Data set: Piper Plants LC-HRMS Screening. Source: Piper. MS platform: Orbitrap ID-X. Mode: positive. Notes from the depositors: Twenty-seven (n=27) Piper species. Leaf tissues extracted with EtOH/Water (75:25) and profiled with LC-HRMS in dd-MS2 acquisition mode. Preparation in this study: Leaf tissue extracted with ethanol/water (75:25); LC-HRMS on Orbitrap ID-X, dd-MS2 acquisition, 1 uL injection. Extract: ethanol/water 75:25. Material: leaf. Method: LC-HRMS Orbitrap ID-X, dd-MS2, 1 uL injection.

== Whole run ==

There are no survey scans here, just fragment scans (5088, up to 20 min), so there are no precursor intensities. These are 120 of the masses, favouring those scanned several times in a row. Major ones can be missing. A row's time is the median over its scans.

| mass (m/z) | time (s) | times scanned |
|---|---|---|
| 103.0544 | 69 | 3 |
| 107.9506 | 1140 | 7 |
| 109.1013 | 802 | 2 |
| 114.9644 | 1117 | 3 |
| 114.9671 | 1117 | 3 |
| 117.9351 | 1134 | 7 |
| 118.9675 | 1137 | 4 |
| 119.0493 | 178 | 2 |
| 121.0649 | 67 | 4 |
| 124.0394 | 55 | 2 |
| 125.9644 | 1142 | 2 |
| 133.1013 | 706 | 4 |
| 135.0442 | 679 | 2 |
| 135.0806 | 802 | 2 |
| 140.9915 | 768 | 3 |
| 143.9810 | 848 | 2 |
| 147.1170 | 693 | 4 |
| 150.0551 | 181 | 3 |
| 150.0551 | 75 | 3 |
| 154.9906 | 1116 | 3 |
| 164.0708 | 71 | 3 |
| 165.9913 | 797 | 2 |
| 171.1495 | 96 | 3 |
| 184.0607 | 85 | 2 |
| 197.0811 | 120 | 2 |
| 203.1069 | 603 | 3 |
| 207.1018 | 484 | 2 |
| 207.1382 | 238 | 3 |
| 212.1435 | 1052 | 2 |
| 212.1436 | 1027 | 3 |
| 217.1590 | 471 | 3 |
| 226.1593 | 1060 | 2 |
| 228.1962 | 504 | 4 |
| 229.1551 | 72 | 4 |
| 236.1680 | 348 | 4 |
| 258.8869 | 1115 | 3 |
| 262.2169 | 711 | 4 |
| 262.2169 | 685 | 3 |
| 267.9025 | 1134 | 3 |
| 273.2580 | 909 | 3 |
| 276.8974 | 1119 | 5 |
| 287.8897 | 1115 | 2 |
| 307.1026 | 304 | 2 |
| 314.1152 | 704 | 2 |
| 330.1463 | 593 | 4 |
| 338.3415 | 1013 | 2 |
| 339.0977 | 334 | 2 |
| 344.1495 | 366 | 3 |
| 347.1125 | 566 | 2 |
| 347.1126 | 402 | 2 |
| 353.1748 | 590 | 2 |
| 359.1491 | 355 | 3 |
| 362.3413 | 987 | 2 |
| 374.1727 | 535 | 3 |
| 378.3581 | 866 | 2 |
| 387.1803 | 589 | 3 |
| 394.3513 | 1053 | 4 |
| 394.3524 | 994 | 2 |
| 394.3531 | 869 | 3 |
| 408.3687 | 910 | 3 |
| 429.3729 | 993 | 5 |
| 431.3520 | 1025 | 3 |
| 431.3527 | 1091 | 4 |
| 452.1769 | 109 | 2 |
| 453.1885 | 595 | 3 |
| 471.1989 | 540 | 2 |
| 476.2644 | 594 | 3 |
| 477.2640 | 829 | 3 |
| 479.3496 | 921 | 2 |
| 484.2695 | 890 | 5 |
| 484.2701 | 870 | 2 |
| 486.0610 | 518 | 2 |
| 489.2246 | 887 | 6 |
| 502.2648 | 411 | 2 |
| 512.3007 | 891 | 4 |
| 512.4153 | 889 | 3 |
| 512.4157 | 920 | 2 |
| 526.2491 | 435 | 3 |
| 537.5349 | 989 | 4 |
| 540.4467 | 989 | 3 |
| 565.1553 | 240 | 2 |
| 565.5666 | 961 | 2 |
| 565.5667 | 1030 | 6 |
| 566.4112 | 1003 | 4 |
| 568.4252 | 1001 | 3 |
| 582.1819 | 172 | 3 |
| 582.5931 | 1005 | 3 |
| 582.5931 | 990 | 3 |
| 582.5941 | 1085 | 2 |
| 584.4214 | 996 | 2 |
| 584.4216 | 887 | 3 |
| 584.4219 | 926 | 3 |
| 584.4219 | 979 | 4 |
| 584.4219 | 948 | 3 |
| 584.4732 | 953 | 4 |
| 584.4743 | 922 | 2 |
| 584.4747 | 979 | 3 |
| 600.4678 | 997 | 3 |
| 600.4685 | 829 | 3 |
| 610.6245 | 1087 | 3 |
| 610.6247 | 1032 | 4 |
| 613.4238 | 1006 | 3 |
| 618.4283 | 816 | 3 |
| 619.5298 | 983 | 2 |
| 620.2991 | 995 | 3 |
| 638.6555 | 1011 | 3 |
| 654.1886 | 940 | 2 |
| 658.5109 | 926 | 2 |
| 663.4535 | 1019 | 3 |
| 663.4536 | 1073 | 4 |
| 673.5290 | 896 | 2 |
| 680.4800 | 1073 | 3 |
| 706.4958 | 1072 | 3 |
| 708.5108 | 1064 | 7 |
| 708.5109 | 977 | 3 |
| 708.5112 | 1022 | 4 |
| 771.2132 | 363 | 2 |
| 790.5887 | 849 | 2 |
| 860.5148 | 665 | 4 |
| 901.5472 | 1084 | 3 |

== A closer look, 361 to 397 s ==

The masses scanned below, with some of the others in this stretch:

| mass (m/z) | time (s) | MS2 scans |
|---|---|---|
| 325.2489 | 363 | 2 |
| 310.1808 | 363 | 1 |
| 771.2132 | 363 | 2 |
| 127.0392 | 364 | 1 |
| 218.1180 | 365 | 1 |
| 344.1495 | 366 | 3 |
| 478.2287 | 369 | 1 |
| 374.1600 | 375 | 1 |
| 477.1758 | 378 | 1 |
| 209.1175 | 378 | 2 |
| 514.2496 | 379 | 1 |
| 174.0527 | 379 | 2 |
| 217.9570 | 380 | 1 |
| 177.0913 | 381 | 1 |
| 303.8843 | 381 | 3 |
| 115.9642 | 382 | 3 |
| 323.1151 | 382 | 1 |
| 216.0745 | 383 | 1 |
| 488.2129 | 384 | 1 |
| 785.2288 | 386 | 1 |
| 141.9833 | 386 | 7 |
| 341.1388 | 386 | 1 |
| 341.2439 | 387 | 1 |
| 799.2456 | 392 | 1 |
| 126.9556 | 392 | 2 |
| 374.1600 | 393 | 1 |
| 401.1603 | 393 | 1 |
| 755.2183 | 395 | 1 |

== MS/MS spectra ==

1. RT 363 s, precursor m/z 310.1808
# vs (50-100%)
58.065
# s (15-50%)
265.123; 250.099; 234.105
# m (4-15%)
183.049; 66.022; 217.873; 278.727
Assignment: The ion is C20H24NO2+. Class: 6,6a-secoaporphines.
Peak assignments: 58.065 C3H8N+; 250.099 C17H14O2+•; 265.123 C18H17O2+

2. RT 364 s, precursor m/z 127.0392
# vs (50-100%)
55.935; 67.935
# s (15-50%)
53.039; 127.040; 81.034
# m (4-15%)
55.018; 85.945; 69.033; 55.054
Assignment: The ion is C6H7O3+. Much of the strong signal is not assigned to this ion.

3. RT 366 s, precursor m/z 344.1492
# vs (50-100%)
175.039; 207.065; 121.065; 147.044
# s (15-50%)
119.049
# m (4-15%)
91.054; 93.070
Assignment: Neutral formula C19H21NO5 ([M+H]+); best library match N-trans-Sinapoyltyramine, SMILES COc1cc(C=CC(=O)NCCc2ccc(O)cc2)cc(OC)c1O. Class: Phenylpropanoids and polyketides / Cinnamic acids and derivatives.
Peak assignments: 91.054 C7H7+ benzyl/tropylium; 93.070 C7H9+; 119.049 C8H7O+; 121.065 C8H9O+ (piece *CCc1ccc(O)cc1); 147.044 C9H7O2+ coumaroyl acylium; 175.039 C10H7O3+; 207.065 C11H11O4+ (piece *C(=O)C=Cc1cc(OC)c(O)c(OC)c1)

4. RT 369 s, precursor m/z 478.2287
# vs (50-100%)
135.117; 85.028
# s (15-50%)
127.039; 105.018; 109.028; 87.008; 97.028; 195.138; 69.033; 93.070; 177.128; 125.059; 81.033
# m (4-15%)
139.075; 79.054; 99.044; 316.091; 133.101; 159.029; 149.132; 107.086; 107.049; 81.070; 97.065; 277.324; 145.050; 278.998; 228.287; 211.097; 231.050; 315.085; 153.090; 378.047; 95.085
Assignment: Likely formula C21H32O11 ([M+NH4]+, ion C21H36NO11+).
Peak assignments: 69.033 C4H5O+; 79.054 C6H7+; 81.033 C5H5O+; 81.070 C6H9+; 85.028 C4H5O2+; 87.008 C3H3O3+; 93.070 C7H9+; 95.085 C7H11+; 97.028 C5H5O2+; 97.065 C6H9O+; 99.044 C5H7O2+; 105.018 C3H5O4+; 107.049 C7H7O+; 107.086 C8H11+; 109.028 C6H5O2+; 125.059 C7H9O2+; 127.039 C6H7O3+; 133.101 C10H13+; 135.117 C10H15+; 139.075 C8H11O2+; 145.050 C6H9O4+; 149.132 C11H17+; 159.029 C6H7O5+; 177.128 C12H17O+; 195.138 C12H19O2+; 211.097 C11H15O4+; 231.050 C9H11O7+; 278.998 C8H7O11+
Ranked candidates for C21H32O11 [M+NH4]+: 0.12 CCC=CCC1C(CC(=O)O)CCC1OC1OC(COC(=O)CC(=O)O)C(O)C(O)C1O (in silico); 0.88 none of these

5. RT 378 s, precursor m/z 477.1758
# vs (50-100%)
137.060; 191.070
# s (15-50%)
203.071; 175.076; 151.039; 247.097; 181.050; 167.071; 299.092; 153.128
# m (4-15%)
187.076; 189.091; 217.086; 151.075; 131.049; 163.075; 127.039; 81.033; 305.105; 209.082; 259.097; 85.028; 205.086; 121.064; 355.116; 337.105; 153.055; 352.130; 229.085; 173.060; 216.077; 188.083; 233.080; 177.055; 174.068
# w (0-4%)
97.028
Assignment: Ion formula probably C24H29O10+.
Peak assignments: 81.033 C5H5O+; 85.028 C4H5O2+; 121.064 C8H9O+; 127.039 C6H7O3+; 131.049 C9H7O+; 137.060 C8H9O2+; 151.039 C8H7O3+; 151.075 C9H11O2+; 153.055 C8H9O3+; 153.128 C10H17O+; 163.075 C10H11O2+; 167.071 C9H11O3+; 173.060 C11H9O2+; 175.076 C11H11O2+; 177.055 C10H9O3+; 181.050 C9H9O4+; 187.076 C12H11O2+; 189.091 C12H13O2+; 191.070 C11H11O3+; 203.071 C12H11O3+; 205.086 C12H13O3+; 217.086 C13H13O3+; 229.085 C14H13O3+; 233.080 C13H13O4+; 247.097 C14H15O4+; 259.097 C15H15O4+; 299.092 C17H15O5+

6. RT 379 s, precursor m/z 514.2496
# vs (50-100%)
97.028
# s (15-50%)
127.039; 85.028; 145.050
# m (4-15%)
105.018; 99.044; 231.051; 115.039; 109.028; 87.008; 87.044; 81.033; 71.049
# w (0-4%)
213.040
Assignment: Likely formula C21H36O13 ([M+NH4]+, ion C21H40NO13+).
Peak assignments: 71.049 C4H7O+; 81.033 C5H5O+; 85.028 C4H5O2+; 87.008 C3H3O3+; 87.044 C4H7O2+; 97.028 C5H5O2+; 99.044 C5H7O2+; 105.018 C3H5O4+; 109.028 C6H5O2+; 115.039 C5H7O3+; 127.039 C6H7O3+; 145.050 C6H9O4+; 231.051 C9H11O7+

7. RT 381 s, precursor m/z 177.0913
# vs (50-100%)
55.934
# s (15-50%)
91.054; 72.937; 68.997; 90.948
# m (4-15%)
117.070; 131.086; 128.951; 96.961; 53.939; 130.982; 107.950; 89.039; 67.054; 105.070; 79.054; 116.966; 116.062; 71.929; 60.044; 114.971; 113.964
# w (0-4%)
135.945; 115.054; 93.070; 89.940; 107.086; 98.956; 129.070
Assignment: The ion is C11H13O2+. This ion alone may not settle the call. Much of the strong signal is not assigned to this ion.

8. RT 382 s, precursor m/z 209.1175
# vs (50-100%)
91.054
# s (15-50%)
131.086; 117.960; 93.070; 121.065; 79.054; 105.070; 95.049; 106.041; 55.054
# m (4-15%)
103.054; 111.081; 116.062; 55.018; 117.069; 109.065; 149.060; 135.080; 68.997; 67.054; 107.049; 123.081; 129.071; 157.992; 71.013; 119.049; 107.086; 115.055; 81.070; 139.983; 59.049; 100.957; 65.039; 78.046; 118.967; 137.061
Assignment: The ion is C12H17O3+.
Peak assignments: 55.018 C3H3O+; 55.054 C4H7+; 59.049 C3H7O+; 65.039 C5H5+; 67.054 C5H7+; 68.997 C3HO2+; 71.013 C3H3O2+; 79.054 C6H7+; 81.070 C6H9+; 91.054 C7H7+; 93.070 C7H9+; 95.049 C6H7O+; 103.054 C8H7+; 105.070 C8H9+; 106.041 C7H6O+•; 107.049 C7H7O+; 107.086 C8H11+; 109.065 C7H9O+; 111.081 C7H11O+; 115.055 C9H7+; 116.062 C9H8+•; 117.069 C9H9+; 119.049 C8H7O+; 121.065 C8H9O+; 123.081 C8H11O+; 129.071 C10H9+; 131.086 C10H11+; 135.080 C9H11O+; 149.060 C9H9O2+
Ranked candidates for C12H16O3 [M+H]+: 0.12 CCCC=Cc1oc(=O)cc(OC)c1C (in silico); 0.05 5-methoxy-2-oxatricyclo[6.4.0.01,6]dodec-4-en-3-one, COC1=CC(=O)OC23CCCCC2CC13; 0.03 4-methoxy-6-methyl-5-[(E)-pent-1-enyl]pyran-2-one, CCCC=Cc1c(OC)cc(=O)oc1C; 0.03 COC(=O)C1=CC(C)CC2CCC3OC123; 0.77 none of these

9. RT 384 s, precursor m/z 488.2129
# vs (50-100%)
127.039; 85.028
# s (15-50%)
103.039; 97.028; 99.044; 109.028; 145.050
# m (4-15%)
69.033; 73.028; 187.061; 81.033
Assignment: Likely formula C22H30O11 ([M+NH4]+, ion C22H34NO11+). Class: Saccharolipids.
Peak assignments: 69.033 C4H5O+; 73.028 C3H5O2+; 81.033 C5H5O+; 85.028 C4H5O2+; 97.028 C5H5O2+; 99.044 C5H7O2+; 103.039 C4H7O3+; 109.028 C6H5O2+; 127.039 C6H7O3+; 145.050 C6H9O4+; 187.061 C8H11O5+
Ranked candidates for C22H30O11 [M+NH4]+: 0.15 C=CCc1ccc(OC2OC(COC(=O)CC(C)(O)CC(=O)O)C(O)C(O)C2O)c(OC)c1 (in silico); 0.85 none of these

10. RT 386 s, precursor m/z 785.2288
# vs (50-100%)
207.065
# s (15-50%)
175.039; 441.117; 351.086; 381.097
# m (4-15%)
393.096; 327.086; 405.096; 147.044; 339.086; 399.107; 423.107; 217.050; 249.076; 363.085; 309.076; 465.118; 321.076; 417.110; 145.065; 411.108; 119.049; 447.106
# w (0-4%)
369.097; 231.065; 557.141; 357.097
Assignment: Likely formula C38H40O18 ([M+H]+, ion C38H41O18+). Class: Flavonoids.
Peak assignments: 119.049 C8H7O+; 145.065 C10H9O+; 147.044 C9H7O2+; 175.039 C10H7O3+; 207.065 C11H11O4+; 217.050 C12H9O4+; 249.076 C13H13O5+; 309.076 C18H13O5+; 321.076 C19H13O5+; 327.086 C18H15O6+; 339.086 C19H15O6+; 351.086 C20H15O6+; 381.097 C21H17O7+; 393.096 C22H17O7+; 399.107 C21H19O8+; 405.096 C23H17O7+; 411.108 C22H19O8+; 423.107 C23H19O8+; 441.117 C23H21O9+; 447.106 C25H19O8+; 465.118 C25H21O9+

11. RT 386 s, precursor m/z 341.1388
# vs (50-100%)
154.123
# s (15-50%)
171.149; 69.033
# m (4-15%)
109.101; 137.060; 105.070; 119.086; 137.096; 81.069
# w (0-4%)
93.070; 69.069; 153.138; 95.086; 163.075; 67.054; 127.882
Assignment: The ion is C20H21O5+. This scan alone may not settle the call. Much of the strong signal is not assigned to this ion.

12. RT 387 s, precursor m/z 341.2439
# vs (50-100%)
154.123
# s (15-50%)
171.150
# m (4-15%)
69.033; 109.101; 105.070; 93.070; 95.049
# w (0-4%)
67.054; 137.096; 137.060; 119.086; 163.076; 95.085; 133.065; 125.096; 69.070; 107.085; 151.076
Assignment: Likely formula C18H32N2O4 ([M+H]+, ion C18H33N2O4+). Class: Fatty Acyls.
Peak assignments: 69.033 C4H5O+; 93.070 C7H9+; 95.049 C6H7O+; 105.070 C8H9+; 109.101 C8H13+; 154.123 C9H16NO+; 171.150 C9H19N2O+

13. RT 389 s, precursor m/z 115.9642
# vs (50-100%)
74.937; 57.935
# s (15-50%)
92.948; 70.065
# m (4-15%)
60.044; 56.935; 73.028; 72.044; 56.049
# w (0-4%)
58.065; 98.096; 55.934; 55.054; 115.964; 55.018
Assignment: Probably not a sample metabolite as such: nickel adduct ion, NiC2H4NO+.

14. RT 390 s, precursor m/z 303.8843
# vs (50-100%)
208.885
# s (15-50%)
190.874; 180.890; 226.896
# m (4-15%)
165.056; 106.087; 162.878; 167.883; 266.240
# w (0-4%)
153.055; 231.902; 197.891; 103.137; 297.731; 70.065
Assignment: Likely inorganic or metal-containing ion.

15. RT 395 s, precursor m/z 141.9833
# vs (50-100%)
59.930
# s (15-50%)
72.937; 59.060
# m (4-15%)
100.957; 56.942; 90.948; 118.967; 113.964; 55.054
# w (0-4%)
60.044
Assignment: Likely inorganic or metal-containing ion.

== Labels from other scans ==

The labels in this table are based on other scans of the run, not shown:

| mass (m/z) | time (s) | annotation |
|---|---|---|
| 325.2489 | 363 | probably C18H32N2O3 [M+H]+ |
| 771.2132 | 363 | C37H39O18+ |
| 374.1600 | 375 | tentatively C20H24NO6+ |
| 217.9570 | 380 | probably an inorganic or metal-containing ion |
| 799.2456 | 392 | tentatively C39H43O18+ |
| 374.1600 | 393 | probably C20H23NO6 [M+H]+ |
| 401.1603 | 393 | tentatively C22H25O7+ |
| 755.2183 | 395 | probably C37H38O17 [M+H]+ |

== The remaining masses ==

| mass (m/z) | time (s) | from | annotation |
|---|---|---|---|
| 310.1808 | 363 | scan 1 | C20H24NO2+ |
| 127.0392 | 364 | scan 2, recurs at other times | probably C6H7O3+ (the spectrum may be mixed) (perhaps background, or a peak's tail) |
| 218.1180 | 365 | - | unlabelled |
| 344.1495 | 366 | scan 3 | putatively N-trans-Sinapoyltyramine, C19H21NO5 [M+H]+ |
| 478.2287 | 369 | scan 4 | probably C21H32O11 [M+NH4]+ |
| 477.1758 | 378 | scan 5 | tentatively C24H29O10+ |
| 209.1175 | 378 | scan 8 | C12H17O3+ |
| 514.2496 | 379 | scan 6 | probably C21H36O13 [M+NH4]+ |
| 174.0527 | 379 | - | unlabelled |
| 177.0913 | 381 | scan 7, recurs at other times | probably C11H13O2+ (the spectrum may be mixed) (perhaps background, or a peak's tail) |
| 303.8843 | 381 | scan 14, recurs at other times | probably an inorganic or metal-containing ion (perhaps background, or a peak's tail) |
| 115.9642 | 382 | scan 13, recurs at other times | probably a nickel adduct ion (perhaps background, or a peak's tail) |
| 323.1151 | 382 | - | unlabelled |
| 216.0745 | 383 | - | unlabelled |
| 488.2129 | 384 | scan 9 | probably C22H30O11 [M+NH4]+ |
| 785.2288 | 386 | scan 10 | probably C38H40O18 [M+H]+ |
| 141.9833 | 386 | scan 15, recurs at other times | probably an inorganic or metal-containing ion (perhaps background, or a peak's tail) |
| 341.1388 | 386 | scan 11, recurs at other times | probably C20H21O5+ (the spectrum may be mixed) (perhaps background, or a peak's tail) |
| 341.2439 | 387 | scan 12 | probably C18H32N2O4 [M+H]+ |
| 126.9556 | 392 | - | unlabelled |